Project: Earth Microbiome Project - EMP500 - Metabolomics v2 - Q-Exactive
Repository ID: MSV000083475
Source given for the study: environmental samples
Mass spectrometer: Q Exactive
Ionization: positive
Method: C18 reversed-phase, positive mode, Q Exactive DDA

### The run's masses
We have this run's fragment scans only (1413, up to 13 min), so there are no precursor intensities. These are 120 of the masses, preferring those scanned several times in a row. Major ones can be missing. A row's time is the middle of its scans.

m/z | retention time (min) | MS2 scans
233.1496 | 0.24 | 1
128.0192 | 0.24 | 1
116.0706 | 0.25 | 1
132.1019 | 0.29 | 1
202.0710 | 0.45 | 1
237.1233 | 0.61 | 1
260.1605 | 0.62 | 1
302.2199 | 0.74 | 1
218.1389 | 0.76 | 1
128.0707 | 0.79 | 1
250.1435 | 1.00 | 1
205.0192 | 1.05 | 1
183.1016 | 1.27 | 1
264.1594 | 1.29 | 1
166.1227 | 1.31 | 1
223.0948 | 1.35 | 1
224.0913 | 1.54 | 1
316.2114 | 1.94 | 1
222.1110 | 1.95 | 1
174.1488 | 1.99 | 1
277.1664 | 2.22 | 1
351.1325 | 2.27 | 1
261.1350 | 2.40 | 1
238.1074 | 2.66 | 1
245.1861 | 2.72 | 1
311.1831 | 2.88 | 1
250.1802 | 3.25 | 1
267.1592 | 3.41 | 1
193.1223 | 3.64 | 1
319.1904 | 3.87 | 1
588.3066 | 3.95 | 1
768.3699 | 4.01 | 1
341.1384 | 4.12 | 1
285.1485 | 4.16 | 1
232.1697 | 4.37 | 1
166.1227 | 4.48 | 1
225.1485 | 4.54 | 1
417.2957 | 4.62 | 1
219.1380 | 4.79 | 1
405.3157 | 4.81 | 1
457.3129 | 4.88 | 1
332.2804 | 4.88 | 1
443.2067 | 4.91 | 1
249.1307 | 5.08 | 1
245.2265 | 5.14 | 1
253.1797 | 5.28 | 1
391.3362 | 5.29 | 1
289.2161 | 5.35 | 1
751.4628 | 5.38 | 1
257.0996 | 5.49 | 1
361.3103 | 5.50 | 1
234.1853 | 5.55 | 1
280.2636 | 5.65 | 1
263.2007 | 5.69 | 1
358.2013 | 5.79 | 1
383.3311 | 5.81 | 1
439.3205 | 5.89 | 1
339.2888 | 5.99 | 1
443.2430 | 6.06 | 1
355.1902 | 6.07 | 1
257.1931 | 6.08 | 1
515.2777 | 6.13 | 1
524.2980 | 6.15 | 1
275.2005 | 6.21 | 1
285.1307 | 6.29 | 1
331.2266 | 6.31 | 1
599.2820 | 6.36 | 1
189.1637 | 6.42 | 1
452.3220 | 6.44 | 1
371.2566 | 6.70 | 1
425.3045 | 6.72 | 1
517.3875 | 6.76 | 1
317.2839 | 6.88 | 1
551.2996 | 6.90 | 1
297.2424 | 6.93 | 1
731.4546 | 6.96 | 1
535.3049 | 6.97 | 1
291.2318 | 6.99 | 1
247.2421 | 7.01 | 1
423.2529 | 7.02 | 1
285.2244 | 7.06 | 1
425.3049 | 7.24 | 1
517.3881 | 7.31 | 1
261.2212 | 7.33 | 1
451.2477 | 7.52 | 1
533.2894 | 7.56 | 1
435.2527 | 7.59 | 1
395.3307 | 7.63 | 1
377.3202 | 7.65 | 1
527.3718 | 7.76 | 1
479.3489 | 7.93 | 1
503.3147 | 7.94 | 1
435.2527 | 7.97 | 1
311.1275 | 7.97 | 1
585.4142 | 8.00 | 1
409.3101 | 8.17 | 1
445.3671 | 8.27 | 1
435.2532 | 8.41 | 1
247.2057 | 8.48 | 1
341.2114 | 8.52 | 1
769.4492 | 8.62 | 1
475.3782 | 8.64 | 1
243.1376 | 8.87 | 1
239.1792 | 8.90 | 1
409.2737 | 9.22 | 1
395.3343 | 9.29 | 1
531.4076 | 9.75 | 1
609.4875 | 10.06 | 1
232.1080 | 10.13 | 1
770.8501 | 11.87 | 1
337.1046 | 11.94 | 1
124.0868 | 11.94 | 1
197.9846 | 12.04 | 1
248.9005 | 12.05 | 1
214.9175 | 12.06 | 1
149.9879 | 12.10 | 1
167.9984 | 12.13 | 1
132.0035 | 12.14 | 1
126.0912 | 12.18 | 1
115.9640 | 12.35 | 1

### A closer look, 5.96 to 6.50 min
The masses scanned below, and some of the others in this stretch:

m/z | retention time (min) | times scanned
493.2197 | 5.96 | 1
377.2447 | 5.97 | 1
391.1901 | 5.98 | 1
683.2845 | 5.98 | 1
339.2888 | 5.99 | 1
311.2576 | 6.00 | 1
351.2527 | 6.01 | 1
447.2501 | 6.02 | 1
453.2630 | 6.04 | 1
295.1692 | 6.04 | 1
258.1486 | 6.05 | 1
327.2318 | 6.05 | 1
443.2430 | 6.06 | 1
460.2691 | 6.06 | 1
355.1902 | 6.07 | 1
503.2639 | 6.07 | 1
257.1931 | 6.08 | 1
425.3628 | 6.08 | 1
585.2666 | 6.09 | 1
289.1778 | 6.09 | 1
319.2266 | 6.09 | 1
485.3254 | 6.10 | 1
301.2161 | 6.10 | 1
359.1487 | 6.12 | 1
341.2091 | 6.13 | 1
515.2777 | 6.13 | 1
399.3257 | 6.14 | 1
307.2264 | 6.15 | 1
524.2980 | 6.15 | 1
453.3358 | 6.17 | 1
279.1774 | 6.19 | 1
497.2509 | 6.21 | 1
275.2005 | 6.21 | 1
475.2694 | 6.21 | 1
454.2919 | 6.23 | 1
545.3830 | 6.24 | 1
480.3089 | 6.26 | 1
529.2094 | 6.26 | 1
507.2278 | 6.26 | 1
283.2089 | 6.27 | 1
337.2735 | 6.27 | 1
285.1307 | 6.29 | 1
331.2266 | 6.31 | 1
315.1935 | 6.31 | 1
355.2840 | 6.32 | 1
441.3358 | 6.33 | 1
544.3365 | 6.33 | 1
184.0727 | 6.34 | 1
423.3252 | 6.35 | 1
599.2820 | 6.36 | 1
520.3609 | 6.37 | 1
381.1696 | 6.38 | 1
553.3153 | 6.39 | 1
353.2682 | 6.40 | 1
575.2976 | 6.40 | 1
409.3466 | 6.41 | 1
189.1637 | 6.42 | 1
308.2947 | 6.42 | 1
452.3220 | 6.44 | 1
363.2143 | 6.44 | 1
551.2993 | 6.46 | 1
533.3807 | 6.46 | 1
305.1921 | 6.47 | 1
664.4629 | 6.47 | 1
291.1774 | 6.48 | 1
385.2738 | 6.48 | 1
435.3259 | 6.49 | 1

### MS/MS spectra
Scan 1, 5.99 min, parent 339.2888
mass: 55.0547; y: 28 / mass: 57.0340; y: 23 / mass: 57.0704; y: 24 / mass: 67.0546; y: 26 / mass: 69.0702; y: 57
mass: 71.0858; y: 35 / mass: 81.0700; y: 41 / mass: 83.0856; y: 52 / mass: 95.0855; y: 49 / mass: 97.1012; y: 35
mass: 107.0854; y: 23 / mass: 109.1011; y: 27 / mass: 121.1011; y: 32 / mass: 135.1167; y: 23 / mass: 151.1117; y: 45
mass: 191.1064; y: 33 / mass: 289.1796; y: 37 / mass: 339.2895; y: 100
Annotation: The ion is C21H39O3+.
Peaks: 339.2895 = precursor; 151.1117 = C10H15O+ loss of C11H24O2; 109.1011 = C8H13+; 107.0854 = C8H11+; 97.1012 = C7H13+; 95.0855 = C7H11+; 83.0856 = C6H11+; 81.0700 = C6H9+; 71.0858 = C5H11+; 69.0702 = C5H9+; 67.0546 = C5H7+; 57.0704 = C4H9+; 57.0340 = C3H5O+; 55.0547 = C4H7+

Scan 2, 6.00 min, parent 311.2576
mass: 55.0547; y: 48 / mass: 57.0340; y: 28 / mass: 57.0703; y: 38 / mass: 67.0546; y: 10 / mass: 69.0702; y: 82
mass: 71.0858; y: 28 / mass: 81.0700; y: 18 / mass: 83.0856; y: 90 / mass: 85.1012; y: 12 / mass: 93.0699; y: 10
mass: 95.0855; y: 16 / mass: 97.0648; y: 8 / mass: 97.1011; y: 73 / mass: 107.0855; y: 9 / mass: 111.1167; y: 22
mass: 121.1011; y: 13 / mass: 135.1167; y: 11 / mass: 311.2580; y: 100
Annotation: The ion is C19H35O3+.
Peaks: 311.2580 = precursor; 111.1167 = C8H15+; 107.0855 = C8H11+; 97.1011 = C7H13+; 97.0648 = C6H9O+; 95.0855 = C7H11+; 93.0699 = C7H9+; 85.1012 = C6H13+; 83.0856 = C6H11+; 81.0700 = C6H9+; 71.0858 = C5H11+; 69.0702 = C5H9+; 67.0546 = C5H7+; 57.0703 = C4H9+; 57.0340 = C3H5O+; 55.0547 = C4H7+

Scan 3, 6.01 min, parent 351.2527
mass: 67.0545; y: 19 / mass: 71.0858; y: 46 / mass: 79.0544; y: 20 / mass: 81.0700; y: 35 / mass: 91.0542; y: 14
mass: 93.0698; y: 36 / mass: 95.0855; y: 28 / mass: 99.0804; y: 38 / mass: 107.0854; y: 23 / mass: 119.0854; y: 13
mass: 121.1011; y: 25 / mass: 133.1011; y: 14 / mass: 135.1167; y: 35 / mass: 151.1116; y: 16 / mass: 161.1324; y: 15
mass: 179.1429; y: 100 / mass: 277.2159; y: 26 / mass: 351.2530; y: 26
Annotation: The ion is C21H35O4+.
Peaks: 351.2530 = precursor; 277.2159 = C18H29O2+ loss of C3H6O2; 179.1429 = C12H19O+ loss of C9H16O3; 161.1324 = C12H17+ loss of C9H18O4; 151.1116 = C10H15O+; 119.0854 = C9H11+; 107.0854 = C8H11+; 99.0804 = C6H11O+; 95.0855 = C7H11+; 93.0698 = C7H9+; 91.0542 = C7H7+; 81.0700 = C6H9+; 79.0544 = C6H7+; 71.0858 = C5H11+; 67.0545 = C5H7+

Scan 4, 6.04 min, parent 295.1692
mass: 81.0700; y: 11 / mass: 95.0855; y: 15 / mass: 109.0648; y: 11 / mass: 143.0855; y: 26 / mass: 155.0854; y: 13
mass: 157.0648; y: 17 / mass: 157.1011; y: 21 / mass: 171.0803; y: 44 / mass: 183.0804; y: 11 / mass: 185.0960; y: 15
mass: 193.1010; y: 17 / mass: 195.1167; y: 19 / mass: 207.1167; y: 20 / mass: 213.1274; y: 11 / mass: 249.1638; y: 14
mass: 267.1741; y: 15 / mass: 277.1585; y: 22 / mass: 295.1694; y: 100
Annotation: The ion is C20H23O2+. Likely class: Prenol lipids.
Peaks: 295.1694 = precursor; 277.1585 = C20H21O+ loss of H2O; 267.1741 = C19H23O+ loss of CO; 249.1638 = C19H21+ loss of CH2O2; 213.1274 = C15H17O+ loss of C5H6O; 207.1167 = C16H15+ loss of C4H8O2; 195.1167 = C15H15+ loss of C5H8O2; 193.1010 = C15H13+ loss of C5H10O2; 185.0960 = C13H13O+ loss of C7H10O; 183.0804 = C13H11O+ loss of C7H12O; 171.0803 = C12H11O+ loss of C8H12O; 157.1011 = C12H13+ loss of C8H10O2; 157.0648 = C11H9O+ loss of C9H14O; 155.0854 = C12H11+ loss of C8H12O2; 143.0855 = C11H11+ loss of C9H12O2; 109.0648 = C7H9O+ loss of C13H14O; 95.0855 = C7H11+; 81.0700 = C6H9+

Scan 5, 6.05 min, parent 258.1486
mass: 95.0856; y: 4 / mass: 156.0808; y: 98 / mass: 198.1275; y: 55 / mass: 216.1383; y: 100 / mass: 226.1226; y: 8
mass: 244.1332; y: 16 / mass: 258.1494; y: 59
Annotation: Ion C16H20NO2+, likely [M+H]+ of C16H19NO2; structure open.
Peaks: 258.1494 = precursor; 244.1332 = C15H18NO2+ loss of CH2; 226.1226 = C15H16NO+ loss of CH4O; 216.1383 = C14H18NO+ loss of C2H2O; 198.1275 = C14H16N+ loss of C2H4O2; 156.0808 = C11H10N+ loss of C5H10O2; 95.0856 = C7H11+ loss of C9H9NO2

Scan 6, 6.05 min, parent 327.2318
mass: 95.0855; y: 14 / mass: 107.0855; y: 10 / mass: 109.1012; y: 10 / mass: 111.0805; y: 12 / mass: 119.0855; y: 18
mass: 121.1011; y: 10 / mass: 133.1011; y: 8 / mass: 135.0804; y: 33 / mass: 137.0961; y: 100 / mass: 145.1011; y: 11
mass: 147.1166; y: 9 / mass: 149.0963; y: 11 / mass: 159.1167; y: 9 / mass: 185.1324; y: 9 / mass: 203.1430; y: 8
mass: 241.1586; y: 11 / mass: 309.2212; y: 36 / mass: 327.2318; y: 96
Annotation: The ion is C22H31O2+.
Peaks: 327.2318 = precursor; 309.2212 = C22H29O+ loss of H2O; 241.1586 = C17H21O+ loss of C5H10O; 203.1430 = C14H19O+ loss of C8H12O; 185.1324 = C14H17+ loss of C8H14O2; 149.0963 = C10H13O+ loss of C12H18O; 137.0961 = C9H13O+ loss of C13H18O; 135.0804 = C9H11O+ loss of C13H20O; 119.0855 = C9H11+; 111.0805 = C7H11O+; 109.1012 = C8H13+; 107.0855 = C8H11+; 95.0855 = C7H11+

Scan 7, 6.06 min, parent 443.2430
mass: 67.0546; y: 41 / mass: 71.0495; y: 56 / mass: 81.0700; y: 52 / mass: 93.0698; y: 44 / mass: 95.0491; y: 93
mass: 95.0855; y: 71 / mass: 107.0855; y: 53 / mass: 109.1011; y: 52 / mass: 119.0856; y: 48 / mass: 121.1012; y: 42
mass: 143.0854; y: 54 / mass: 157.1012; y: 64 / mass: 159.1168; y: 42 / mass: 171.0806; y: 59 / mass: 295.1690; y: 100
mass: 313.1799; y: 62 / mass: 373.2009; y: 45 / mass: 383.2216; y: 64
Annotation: The ion is C26H35O6+. Likely class: Prenol lipids.
Peaks: 383.2216 = C24H31O4+ loss of C2H4O2; 373.2009 = C22H29O5+ loss of C4H6O; 313.1799 = C20H25O3+ loss of C6H10O3; 295.1690 = C20H23O2+ loss of C6H12O4; 171.0806 = C12H11O+; 157.1012 = C12H13+; 143.0854 = C11H11+; 119.0856 = C9H11+; 109.1011 = C8H13+; 107.0855 = C8H11+; 95.0855 = C7H11+; 95.0491 = C6H7O+; 93.0698 = C7H9+; 81.0700 = C6H9+; 71.0495 = C4H7O+; 67.0546 = C5H7+

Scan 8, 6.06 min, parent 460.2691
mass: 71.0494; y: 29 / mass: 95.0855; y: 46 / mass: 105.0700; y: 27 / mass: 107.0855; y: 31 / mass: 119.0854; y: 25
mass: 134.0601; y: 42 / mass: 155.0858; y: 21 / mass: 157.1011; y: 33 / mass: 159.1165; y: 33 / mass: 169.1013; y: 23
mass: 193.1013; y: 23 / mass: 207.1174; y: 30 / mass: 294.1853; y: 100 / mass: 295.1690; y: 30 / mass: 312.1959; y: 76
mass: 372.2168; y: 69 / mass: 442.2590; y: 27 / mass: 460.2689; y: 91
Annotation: The ion is C26H38NO6+.
Peaks: 460.2689 = precursor; 442.2590 = C26H36NO5+ loss of H2O; 372.2168 = C22H30NO4+ loss of C4H8O2; 312.1959 = C20H26NO2+ loss of C6H12O4; 295.1690 = C20H23O2+ loss of C6H15NO4; 294.1853 = C20H24NO+ loss of C6H14O5; 207.1174 = C16H15+; 193.1013 = C15H13+; 169.1013 = C13H13+; 157.1011 = C12H13+; 155.0858 = C12H11+; 134.0601 = C8H8NO+; 119.0854 = C9H11+; 107.0855 = C8H11+; 105.0700 = C8H9+; 95.0855 = C7H11+; 71.0494 = C4H7O+

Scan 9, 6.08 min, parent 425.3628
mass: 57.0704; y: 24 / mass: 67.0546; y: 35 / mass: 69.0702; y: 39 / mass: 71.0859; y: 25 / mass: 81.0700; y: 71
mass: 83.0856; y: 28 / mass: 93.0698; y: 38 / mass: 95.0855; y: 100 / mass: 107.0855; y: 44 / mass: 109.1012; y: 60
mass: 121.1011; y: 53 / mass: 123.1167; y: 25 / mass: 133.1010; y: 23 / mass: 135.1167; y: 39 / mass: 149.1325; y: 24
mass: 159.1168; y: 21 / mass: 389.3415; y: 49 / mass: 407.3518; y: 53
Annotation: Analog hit: MG 24:1 | [M+H]+ | delta -16.0313 | -CH4. 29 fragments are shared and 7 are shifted. Likely C26H48O4, observed as [M+H]+. Treat the relationship as a lead only.
Peaks: 149.1325 = C11H17+; 123.1167 = C9H15+; 109.1012 = C8H13+; 107.0855 = C8H11+; 95.0855 = C7H11+; 93.0698 = C7H9+; 83.0856 = C6H11+; 81.0700 = C6H9+; 71.0859 = C5H11+; 69.0702 = C5H9+; 67.0546 = C5H7+; 57.0704 = C4H9+

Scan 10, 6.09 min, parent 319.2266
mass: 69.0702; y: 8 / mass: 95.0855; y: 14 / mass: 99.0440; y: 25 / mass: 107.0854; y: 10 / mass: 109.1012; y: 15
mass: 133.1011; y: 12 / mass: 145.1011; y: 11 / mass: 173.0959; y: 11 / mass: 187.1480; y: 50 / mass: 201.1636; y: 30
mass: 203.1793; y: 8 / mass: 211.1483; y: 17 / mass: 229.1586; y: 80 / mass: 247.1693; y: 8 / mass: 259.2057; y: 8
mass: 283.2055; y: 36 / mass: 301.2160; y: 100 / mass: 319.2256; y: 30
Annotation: The ion is C20H31O3+.
Peaks: 319.2256 = precursor; 301.2160 = C20H29O2+ loss of H2O; 283.2055 = C20H27O+ loss of 2 H2O; 259.2057 = C18H27O+ loss of C2H4O2; 247.1693 = C16H23O2+ loss of C4H8O; 229.1586 = C16H21O+ loss of C4H10O2; 203.1793 = C15H23+ loss of C5H8O3; 201.1636 = C15H21+ loss of C5H10O3; 187.1480 = C14H19+ loss of C6H12O3; 173.0959 = C12H13O+ loss of C8H18O2; 109.1012 = C8H13+; 107.0854 = C8H11+; 99.0440 = C5H7O2+; 95.0855 = C7H11+; 69.0702 = C5H9+

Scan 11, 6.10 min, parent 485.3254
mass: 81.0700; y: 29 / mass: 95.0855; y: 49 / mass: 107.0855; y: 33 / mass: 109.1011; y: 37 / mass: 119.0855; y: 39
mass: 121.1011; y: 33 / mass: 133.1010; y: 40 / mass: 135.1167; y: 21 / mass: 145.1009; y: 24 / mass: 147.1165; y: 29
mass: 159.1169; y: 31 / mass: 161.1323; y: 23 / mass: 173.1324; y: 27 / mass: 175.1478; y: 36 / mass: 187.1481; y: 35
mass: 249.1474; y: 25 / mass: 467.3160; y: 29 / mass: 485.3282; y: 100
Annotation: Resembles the [M+H-H2O]+ spectrum of enoxolone (CC1(C(=O)O)CCC2(C)CCC3(C)C(=CC(=O)C4C5(C)CCC(O)C(C)(C)C5CCC43C)C2C1, m/z 453.3363); the precursor differs by +O2. (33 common, 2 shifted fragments) That gives C30H45O5+. Likely change: two more oxygens. The link is tentative.
Peaks: 485.3282 = precursor; 467.3160 = C30H43O4+ loss of H2O; 187.1481 = C14H19+; 175.1478 = C13H19+; 173.1324 = C13H17+; 161.1323 = C12H17+; 119.0855 = C9H11+; 109.1011 = C8H13+; 107.0855 = C8H11+; 95.0855 = C7H11+; 81.0700 = C6H9+

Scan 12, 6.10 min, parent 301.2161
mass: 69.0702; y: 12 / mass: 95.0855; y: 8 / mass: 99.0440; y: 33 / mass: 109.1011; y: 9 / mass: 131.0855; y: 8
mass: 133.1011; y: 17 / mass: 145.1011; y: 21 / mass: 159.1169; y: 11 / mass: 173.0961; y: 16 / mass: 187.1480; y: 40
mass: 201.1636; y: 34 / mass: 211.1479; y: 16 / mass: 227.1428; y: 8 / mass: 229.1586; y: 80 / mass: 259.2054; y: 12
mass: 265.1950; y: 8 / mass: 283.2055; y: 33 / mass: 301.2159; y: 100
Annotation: The ion is C20H29O2+.
Peaks: 301.2159 = precursor; 283.2055 = C20H27O+ loss of H2O; 265.1950 = C20H25+ loss of 2 H2O; 259.2054 = C18H27O+ loss of C2H2O; 229.1586 = C16H21O+ loss of C4H8O; 227.1428 = C16H19O+ loss of C4H10O; 211.1479 = C16H19+ loss of C4H10O2; 201.1636 = C15H21+ loss of C5H8O2; 187.1480 = C14H19+ loss of C6H10O2; 173.0961 = C12H13O+ loss of C8H16O; 131.0855 = C10H11+ loss of C10H18O2; 109.1011 = C8H13+ loss of C12H16O2; 99.0440 = C5H7O2+; 95.0855 = C7H11+; 69.0702 = C5H9+

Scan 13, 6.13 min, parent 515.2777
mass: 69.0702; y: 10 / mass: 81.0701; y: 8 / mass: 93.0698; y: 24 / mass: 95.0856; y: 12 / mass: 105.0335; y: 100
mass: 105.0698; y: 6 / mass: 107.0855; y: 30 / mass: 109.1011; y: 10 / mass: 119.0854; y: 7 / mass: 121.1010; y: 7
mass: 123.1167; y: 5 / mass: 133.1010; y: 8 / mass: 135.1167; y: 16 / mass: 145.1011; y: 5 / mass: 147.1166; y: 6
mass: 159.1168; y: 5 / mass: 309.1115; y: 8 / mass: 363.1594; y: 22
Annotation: The ion is C33H39O5+.
Peaks: 363.1594 = C23H23O4+ loss of C10H16O; 309.1115 = C19H17O4+; 123.1167 = C9H15+; 119.0854 = C9H11+; 109.1011 = C8H13+; 107.0855 = C8H11+; 105.0698 = C8H9+; 105.0335 = C7H5O+; 95.0856 = C7H11+; 93.0698 = C7H9+; 81.0701 = C6H9+; 69.0702 = C5H9+

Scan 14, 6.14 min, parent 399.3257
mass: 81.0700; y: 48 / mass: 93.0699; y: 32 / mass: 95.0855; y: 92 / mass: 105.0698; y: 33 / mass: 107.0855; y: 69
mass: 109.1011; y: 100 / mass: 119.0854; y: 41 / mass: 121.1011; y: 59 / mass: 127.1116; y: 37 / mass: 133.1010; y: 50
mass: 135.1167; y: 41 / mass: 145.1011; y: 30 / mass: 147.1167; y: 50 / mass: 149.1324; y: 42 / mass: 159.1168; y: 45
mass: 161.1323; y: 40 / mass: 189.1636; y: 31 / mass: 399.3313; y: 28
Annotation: The ion is C27H43O2+.
Peaks: 189.1636 = C14H21+; 161.1323 = C12H17+; 149.1324 = C11H17+; 127.1116 = C8H15O+; 119.0854 = C9H11+; 109.1011 = C8H13+; 107.0855 = C8H11+; 105.0698 = C8H9+; 95.0855 = C7H11+; 93.0699 = C7H9+; 81.0700 = C6H9+

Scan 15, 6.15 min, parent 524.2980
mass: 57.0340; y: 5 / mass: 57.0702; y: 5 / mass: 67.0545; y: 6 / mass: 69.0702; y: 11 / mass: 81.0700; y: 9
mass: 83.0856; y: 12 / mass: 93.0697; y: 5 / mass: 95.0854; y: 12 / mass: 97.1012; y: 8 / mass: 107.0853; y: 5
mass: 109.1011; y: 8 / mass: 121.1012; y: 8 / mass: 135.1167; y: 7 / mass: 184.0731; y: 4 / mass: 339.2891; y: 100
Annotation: The ion is C24H47NO9P+.
Peaks: 339.2891 = C21H39O3+ loss of C3H8NO6P; 184.0731 = C5H15NO4P+; 109.1011 = C8H13+; 107.0853 = C8H11+; 97.1012 = C7H13+; 95.0854 = C7H11+; 93.0697 = C7H9+; 83.0856 = C6H11+; 81.0700 = C6H9+; 69.0702 = C5H9+; 67.0545 = C5H7+; 57.0702 = C4H9+; 57.0340 = C3H5O+

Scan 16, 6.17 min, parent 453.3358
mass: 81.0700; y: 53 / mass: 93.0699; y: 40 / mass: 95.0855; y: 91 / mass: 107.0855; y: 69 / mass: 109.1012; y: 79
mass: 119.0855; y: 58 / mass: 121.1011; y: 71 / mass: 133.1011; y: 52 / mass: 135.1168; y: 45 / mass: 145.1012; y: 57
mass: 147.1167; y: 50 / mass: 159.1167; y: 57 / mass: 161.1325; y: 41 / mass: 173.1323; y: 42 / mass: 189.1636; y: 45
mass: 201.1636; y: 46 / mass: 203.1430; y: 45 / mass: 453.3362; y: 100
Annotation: The ion is C30H45O3+.
Peaks: 453.3362 = precursor; 203.1430 = C14H19O+; 201.1636 = C15H21+; 189.1636 = C14H21+; 173.1323 = C13H17+; 161.1325 = C12H17+; 119.0855 = C9H11+; 109.1012 = C8H13+; 107.0855 = C8H11+; 95.0855 = C7H11+; 93.0699 = C7H9+; 81.0700 = C6H9+

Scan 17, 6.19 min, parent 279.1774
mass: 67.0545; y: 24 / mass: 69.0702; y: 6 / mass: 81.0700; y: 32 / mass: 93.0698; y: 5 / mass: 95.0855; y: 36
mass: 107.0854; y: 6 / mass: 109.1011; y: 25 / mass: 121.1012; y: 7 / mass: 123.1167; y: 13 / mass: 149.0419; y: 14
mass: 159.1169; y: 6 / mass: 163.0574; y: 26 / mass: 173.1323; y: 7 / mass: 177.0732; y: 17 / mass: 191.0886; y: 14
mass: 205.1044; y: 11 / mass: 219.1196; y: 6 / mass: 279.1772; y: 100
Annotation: Ion formula probably C17H27OS+.
Peaks: 279.1772 = precursor; 219.1196 = C14H19S+ loss of C3H8O; 205.1044 = C13H17S+ loss of C4H10O; 191.0886 = C12H15S+ loss of C5H12O; 177.0732 = C11H13S+ loss of C6H14O; 173.1323 = C13H17+ loss of C4H10OS; 163.0574 = C10H11S+ loss of C7H16O; 149.0419 = C9H9S+ loss of C8H18O; 123.1167 = C9H15+ loss of C8H12OS; 109.1011 = C8H13+ loss of C9H14OS; 107.0854 = C8H11+ loss of C9H16OS; 95.0855 = C7H11+ loss of C10H16OS; 93.0698 = C7H9+ loss of C10H18OS; 81.0700 = C6H9+ loss of C11H18OS; 69.0702 = C5H9+; 67.0545 = C5H7+

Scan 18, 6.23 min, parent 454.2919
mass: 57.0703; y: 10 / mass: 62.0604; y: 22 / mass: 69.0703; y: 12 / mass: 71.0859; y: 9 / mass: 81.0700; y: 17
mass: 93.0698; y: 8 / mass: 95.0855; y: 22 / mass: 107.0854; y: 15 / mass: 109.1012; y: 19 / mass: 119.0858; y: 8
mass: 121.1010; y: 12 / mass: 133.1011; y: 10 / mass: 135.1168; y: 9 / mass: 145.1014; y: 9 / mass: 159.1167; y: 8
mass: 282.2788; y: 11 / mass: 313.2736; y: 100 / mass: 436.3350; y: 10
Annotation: [M+H]+ of LPE 16:0, C21H44NO7P (rule-based lipid annotation).
Peaks: 313.2736 = C19H37O3+ loss of C2H8NO4P; 282.2788 = C18H36NO+ loss of C3H9O6P; 119.0858 = C9H11+; 109.1012 = C8H13+; 107.0854 = C8H11+; 95.0855 = C7H11+; 93.0698 = C7H9+; 81.0700 = C6H9+; 71.0859 = C5H11+; 69.0703 = C5H9+; 62.0604 = C2H8NO+; 57.0703 = C4H9+

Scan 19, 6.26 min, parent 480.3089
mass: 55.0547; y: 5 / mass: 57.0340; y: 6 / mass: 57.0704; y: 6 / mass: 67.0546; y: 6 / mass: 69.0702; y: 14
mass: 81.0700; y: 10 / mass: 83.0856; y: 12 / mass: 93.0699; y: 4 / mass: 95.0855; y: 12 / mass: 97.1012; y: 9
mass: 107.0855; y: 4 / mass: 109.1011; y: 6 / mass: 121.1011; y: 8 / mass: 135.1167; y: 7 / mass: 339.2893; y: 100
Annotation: LPE 18:1, C23H46NO7P, [M+H]+; lysophosphatidylethanolamine by its class-specific fragments.
Peaks: 339.2893 = C21H39O3+ loss of C2H8NO4P; 109.1011 = C8H13+; 107.0855 = C8H11+; 97.1012 = C7H13+; 95.0855 = C7H11+; 93.0699 = C7H9+; 83.0856 = C6H11+; 81.0700 = C6H9+; 69.0702 = C5H9+; 67.0546 = C5H7+; 57.0704 = C4H9+; 57.0340 = C3H5O+; 55.0547 = C4H7+

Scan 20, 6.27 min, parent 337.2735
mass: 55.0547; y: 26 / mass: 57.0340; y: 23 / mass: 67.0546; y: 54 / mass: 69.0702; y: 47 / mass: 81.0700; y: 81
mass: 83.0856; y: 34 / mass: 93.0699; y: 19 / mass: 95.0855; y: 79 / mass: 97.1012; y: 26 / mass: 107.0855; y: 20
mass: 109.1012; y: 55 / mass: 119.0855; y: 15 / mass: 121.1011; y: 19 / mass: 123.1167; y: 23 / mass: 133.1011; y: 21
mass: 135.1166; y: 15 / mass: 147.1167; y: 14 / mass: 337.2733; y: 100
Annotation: The ion is C21H37O3+.
Peaks: 337.2733 = precursor; 123.1167 = C9H15+; 119.0855 = C9H11+; 109.1012 = C8H13+; 107.0855 = C8H11+; 97.1012 = C7H13+; 95.0855 = C7H11+; 93.0699 = C7H9+; 83.0856 = C6H11+; 81.0700 = C6H9+; 69.0702 = C5H9+; 67.0546 = C5H7+; 57.0340 = C3H5O+; 55.0547 = C4H7+

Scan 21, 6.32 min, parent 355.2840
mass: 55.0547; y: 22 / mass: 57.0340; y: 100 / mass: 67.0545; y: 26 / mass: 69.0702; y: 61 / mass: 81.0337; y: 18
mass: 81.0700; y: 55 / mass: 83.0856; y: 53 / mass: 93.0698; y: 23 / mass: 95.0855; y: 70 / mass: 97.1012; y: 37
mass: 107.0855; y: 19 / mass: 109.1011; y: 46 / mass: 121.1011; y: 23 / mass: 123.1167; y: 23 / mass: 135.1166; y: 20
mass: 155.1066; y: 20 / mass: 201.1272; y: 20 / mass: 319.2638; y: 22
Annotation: Ion C21H39O4+, likely [M+H]+ of C21H38O4; structure open.
Peaks: 319.2638 = C21H35O2+ loss of 2 H2O; 155.1066 = C9H15O2+; 123.1167 = C9H15+; 109.1011 = C8H13+; 107.0855 = C8H11+; 97.1012 = C7H13+; 95.0855 = C7H11+; 93.0698 = C7H9+; 83.0856 = C6H11+; 81.0700 = C6H9+; 81.0337 = C5H5O+; 69.0702 = C5H9+; 67.0545 = C5H7+; 57.0340 = C3H5O+; 55.0547 = C4H7+

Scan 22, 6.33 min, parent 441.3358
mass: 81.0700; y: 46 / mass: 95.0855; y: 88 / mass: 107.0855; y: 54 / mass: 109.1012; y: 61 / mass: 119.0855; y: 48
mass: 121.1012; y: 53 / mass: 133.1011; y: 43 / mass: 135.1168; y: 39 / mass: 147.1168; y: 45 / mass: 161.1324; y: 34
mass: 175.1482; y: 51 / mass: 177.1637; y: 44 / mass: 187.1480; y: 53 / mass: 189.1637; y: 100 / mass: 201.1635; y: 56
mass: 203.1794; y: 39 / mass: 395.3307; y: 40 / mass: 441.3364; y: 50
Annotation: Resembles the [M+H-H2O]+ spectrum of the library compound (C=C(C)C1CCC2(C(=O)O)CCC3(C)C(CCC4C5(C)CCC(=O)C(C)(C)C5C(O)CC43C)C12, m/z 453.3363); the precursor differs by -C. 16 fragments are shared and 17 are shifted. That gives C29H45O3+. The formula is firmer than the structure.
Peaks: 441.3364 = precursor; 395.3307 = C28H43O+ loss of CH2O2; 203.1794 = C15H23+; 201.1635 = C15H21+; 189.1637 = C14H21+; 187.1480 = C14H19+; 177.1637 = C13H21+; 175.1482 = C13H19+; 161.1324 = C12H17+; 119.0855 = C9H11+; 109.1012 = C8H13+; 107.0855 = C8H11+; 95.0855 = C7H11+; 81.0700 = C6H9+

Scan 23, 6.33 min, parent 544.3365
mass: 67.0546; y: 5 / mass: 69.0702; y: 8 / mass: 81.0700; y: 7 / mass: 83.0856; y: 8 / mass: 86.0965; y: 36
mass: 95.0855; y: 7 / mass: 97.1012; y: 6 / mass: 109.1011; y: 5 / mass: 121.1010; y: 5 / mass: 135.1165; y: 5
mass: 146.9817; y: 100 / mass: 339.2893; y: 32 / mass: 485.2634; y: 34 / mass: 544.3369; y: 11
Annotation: [M+Na]+ of LPC 18:1, C26H52NO7P.
Peaks: 544.3369 = precursor; 485.2634 = C23H43NaO7P+ loss of C3H9N; 339.2893 = C21H39O3+; 146.9817 = C2H5NaO4P+; 109.1011 = C8H13+; 97.1012 = C7H13+; 95.0855 = C7H11+; 86.0965 = C5H12N+; 83.0856 = C6H11+; 81.0700 = C6H9+; 69.0702 = C5H9+; 67.0546 = C5H7+

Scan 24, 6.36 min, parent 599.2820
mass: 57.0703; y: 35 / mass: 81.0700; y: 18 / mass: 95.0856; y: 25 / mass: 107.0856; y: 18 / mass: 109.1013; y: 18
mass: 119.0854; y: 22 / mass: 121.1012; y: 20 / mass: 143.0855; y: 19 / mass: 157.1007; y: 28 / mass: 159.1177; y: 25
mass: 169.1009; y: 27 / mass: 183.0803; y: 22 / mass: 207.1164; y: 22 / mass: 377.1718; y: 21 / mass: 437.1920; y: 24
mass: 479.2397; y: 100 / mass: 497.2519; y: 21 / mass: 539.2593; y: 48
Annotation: Ion C31H44NaO10+, likely [M+Na]+ of C31H44O10; structure open. Likely class: Prenol lipids.
Peaks: 479.2397 = C27H36NaO6+ loss of C4H8O4; 377.1718 = C22H26NaO4+; 207.1164 = C16H15+; 183.0803 = C13H11O+; 169.1009 = C13H13+; 157.1007 = C12H13+; 143.0855 = C11H11+; 119.0854 = C9H11+; 109.1013 = C8H13+; 107.0856 = C8H11+; 95.0856 = C7H11+; 81.0700 = C6H9+; 57.0703 = C4H9+

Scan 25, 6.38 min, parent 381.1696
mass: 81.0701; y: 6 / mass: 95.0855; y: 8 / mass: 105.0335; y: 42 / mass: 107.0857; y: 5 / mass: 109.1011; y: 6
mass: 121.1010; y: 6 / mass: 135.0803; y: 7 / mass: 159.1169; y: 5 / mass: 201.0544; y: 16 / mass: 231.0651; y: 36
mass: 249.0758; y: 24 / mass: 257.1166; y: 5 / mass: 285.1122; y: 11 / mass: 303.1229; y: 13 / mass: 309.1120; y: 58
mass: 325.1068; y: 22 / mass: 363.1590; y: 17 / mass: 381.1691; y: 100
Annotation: The ion is C23H25O5+.
Peaks: 381.1691 = precursor; 363.1590 = C23H23O4+ loss of H2O; 325.1068 = C19H17O5+ loss of C4H8; 309.1120 = C19H17O4+ loss of C4H8O; 303.1229 = C17H19O5+ loss of C6H6; 285.1122 = C17H17O4+ loss of C6H8O; 257.1166 = C16H17O3+ loss of C7H8O2; 249.0758 = C13H13O5+ loss of C10H12; 231.0651 = C13H11O4+ loss of C10H14O; 201.0544 = C12H9O3+ loss of C11H16O2; 135.0803 = C9H11O+; 109.1011 = C8H13+; 107.0857 = C8H11+; 105.0335 = C7H5O+; 95.0855 = C7H11+; 81.0701 = C6H9+

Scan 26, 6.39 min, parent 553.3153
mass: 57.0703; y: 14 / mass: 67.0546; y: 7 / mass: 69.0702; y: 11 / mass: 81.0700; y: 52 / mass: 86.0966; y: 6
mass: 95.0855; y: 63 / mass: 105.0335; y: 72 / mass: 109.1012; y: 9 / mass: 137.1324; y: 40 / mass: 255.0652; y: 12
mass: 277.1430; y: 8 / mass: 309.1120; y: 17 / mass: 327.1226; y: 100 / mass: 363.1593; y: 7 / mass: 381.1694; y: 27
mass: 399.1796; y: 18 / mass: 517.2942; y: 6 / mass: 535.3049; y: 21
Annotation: The ion is C33H45O7+.
Peaks: 535.3049 = C33H43O6+ loss of H2O; 517.2942 = C33H41O5+ loss of 2 H2O; 399.1796 = C23H27O6+ loss of C10H18O; 381.1694 = C23H25O5+ loss of C10H20O2; 363.1593 = C23H23O4+ loss of C10H22O3; 327.1226 = C19H19O5+; 309.1120 = C19H17O4+; 277.1430 = C16H21O4+; 255.0652 = C15H11O4+; 137.1324 = C10H17+; 109.1012 = C8H13+; 105.0335 = C7H5O+; 95.0855 = C7H11+; 81.0700 = C6H9+; 69.0702 = C5H9+; 67.0546 = C5H7+; 57.0703 = C4H9+

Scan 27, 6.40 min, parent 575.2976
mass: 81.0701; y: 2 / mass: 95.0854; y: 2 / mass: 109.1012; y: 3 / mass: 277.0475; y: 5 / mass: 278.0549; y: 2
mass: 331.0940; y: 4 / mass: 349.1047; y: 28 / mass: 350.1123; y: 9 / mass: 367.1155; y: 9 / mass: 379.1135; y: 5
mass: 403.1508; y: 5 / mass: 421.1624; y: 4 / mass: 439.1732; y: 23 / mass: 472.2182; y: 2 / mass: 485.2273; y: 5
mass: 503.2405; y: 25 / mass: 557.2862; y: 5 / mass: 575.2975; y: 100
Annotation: Ion C33H44NaO7+, likely [M+Na]+ of C33H44O7; structure open.
Peaks: 575.2975 = precursor; 557.2862 = C33H42NaO6+ loss of H2O; 503.2405 = C29H36NaO6+ loss of C4H8O; 439.1732 = C23H28NaO7+ loss of C10H16; 421.1624 = C23H26NaO6+ loss of C10H18O; 403.1508 = C23H24NaO5+ loss of C10H20O2; 367.1155 = C19H20NaO6+; 350.1123 = C19H19NaO5+•; 349.1047 = C19H18NaO5+; 331.0940 = C19H16NaO4+; 277.0475 = C15H10NaO4+; 109.1012 = C8H13+; 95.0854 = C7H11+; 81.0701 = C6H9+

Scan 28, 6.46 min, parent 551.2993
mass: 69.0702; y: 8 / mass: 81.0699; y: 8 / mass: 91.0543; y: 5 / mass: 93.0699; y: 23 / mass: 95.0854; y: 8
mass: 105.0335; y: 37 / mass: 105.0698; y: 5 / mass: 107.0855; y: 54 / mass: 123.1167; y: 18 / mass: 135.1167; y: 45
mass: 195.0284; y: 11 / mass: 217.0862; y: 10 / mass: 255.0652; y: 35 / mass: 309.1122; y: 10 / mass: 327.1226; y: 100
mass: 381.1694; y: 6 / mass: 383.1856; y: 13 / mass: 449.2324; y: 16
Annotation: The ion is C33H43O7+.
Peaks: 449.2324 = C28H33O5+ loss of C5H10O2; 383.1856 = C23H27O5+ loss of C10H16O2; 381.1694 = C23H25O5+ loss of C10H18O2; 327.1226 = C19H19O5+; 309.1122 = C19H17O4+; 255.0652 = C15H11O4+; 217.0862 = C13H13O3+; 195.0284 = C9H7O5+; 123.1167 = C9H15+; 107.0855 = C8H11+; 105.0698 = C8H9+; 105.0335 = C7H5O+; 95.0854 = C7H11+; 93.0699 = C7H9+; 91.0543 = C7H7+; 81.0699 = C6H9+; 69.0702 = C5H9+

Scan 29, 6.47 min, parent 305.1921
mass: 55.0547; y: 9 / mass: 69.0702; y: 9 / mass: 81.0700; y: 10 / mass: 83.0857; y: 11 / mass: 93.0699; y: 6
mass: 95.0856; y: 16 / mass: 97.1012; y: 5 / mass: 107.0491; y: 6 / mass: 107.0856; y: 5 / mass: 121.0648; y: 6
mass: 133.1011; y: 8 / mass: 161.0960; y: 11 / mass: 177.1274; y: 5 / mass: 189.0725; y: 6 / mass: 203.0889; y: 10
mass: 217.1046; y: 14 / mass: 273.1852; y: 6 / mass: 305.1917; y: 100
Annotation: By mass alone: 121.0648 C8H9O+, 107.0856 C8H11+, 107.0491 C7H7O+, 97.1012 C7H13+, 95.0856 C7H11+, 93.0699 C7H9+, 83.0857 C6H11+, 81.0700 C6H9+, 69.0702 C5H9+.

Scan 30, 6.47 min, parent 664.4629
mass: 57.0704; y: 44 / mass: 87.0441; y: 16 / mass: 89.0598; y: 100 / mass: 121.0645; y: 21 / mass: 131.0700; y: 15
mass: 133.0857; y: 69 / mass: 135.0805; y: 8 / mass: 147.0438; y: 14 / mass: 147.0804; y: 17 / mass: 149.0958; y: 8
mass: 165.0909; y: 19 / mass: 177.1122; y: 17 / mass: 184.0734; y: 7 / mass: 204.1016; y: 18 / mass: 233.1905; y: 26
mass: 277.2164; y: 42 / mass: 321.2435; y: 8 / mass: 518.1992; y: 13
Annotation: Ion C34H66NO11+, likely [M+NH4]+ of C34H62O11; structure open.
Chance of each structure for C34H62O11 [M+NH4]+: Oxtoxynol-10, CC(C)(C)CC(C)(C)c1ccc(OCCOCCOCCOCCOCCOCCOCCOCCOCCOCCO)cc1 48%; CCCCCCCCc1ccc(OCCOCCOCCOCCOCCOCCOCCOCCOCCOCCO)cc1 10%; none of these 42%
Peaks: 277.2164 = C18H29O2+; 233.1905 = C16H25O+; 204.1016 = C12H14NO2+; 177.1122 = C8H17O4+; 165.0909 = C10H13O2+; 149.0958 = C10H13O+; 147.0804 = C10H11O+; 147.0438 = C9H7O2+; 135.0805 = C9H11O+; 131.0700 = C6H11O3+; 121.0645 = C8H9O+; 89.0598 = C4H9O2+; 87.0441 = C4H7O2+; 57.0704 = C4H9+

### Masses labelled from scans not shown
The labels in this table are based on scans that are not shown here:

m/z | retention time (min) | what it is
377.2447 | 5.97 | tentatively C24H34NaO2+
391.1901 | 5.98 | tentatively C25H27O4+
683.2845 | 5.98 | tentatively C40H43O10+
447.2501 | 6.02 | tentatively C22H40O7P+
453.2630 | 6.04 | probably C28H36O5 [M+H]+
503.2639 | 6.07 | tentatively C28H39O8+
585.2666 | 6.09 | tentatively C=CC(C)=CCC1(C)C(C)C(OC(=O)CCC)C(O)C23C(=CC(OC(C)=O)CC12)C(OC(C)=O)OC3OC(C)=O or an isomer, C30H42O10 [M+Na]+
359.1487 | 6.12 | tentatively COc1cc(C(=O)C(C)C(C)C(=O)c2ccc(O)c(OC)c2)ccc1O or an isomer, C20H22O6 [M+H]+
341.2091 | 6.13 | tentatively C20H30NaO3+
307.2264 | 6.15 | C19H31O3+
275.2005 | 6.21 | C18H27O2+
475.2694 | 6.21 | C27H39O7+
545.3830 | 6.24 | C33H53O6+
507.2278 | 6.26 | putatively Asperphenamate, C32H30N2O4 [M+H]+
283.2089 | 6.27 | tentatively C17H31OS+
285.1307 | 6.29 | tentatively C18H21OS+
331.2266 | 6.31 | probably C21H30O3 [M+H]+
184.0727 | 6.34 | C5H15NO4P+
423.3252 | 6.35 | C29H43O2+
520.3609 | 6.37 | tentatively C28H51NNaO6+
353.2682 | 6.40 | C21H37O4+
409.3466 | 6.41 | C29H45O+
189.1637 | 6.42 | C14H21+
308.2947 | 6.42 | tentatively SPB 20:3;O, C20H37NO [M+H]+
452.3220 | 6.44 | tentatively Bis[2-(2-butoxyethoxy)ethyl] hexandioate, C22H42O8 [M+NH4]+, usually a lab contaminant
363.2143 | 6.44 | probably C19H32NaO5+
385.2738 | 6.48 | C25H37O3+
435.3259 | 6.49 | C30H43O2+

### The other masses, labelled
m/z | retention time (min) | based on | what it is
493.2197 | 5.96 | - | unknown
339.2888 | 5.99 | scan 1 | C21H39O3+
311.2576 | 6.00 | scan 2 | C19H35O3+
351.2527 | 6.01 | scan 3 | C21H35O4+
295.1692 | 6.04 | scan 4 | C20H23O2+
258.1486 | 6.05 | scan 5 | probably C16H19NO2 [M+H]+
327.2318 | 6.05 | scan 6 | C22H31O2+
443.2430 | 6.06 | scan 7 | C26H35O6+
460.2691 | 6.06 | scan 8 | C26H38NO6+
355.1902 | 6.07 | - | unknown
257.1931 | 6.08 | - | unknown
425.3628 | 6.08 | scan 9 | probably C26H48O4 [M+H]+
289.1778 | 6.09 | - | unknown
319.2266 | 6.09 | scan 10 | C20H31O3+
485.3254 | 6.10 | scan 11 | C30H45O5+
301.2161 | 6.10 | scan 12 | C20H29O2+
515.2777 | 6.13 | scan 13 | C33H39O5+
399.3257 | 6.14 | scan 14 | C27H43O2+
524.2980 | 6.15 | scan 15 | C24H47NO9P+
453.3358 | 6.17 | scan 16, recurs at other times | C30H45O3+ (perhaps background, or a peak's tail)
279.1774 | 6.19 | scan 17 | tentatively C17H27OS+
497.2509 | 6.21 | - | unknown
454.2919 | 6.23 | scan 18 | LPE 16:0, C21H44NO7P [M+H]+
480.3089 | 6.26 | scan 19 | LPE 18:1, C23H46NO7P [M+H]+
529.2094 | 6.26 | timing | probably [M+Na]+ of the molecule that gives 507.2278 (putatively Asperphenamate)
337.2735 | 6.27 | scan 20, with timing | probably [M+H-H2O]+ of the molecule that gives 355.2840 (C21H38O4)
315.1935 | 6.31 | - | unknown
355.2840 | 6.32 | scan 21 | probably C21H38O4 [M+H]+
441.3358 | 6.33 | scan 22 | C29H45O3+
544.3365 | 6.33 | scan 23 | LPC 18:1, C26H52NO7P [M+Na]+
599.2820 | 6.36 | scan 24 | probably C31H44O10 [M+Na]+
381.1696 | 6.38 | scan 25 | C23H25O5+
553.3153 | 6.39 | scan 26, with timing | probably [M+H]+ of the molecule that gives 575.2976 (C33H44O7)
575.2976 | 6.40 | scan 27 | probably C33H44O7 [M+Na]+
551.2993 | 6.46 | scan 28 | C33H43O7+
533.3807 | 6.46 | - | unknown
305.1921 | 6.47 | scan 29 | unknown
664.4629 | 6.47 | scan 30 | probably C34H62O11 [M+NH4]+
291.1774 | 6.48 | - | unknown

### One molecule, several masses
- At 6.26 min, 2 masses probably come from one molecule, putatively Asperphenamate (C32H30N2O4): 507.2278 [M+H]+ and 529.2094 [M+Na]+.
- At 6.32 min, 2 masses probably come from one molecule, C21H38O4: 355.2840 [M+H]+ and 337.2735 [M+H-H2O]+.
- At 6.40 min, 2 masses probably come from one molecule, C33H44O7: 575.2976 [M+Na]+ and 553.3153 [M+H]+.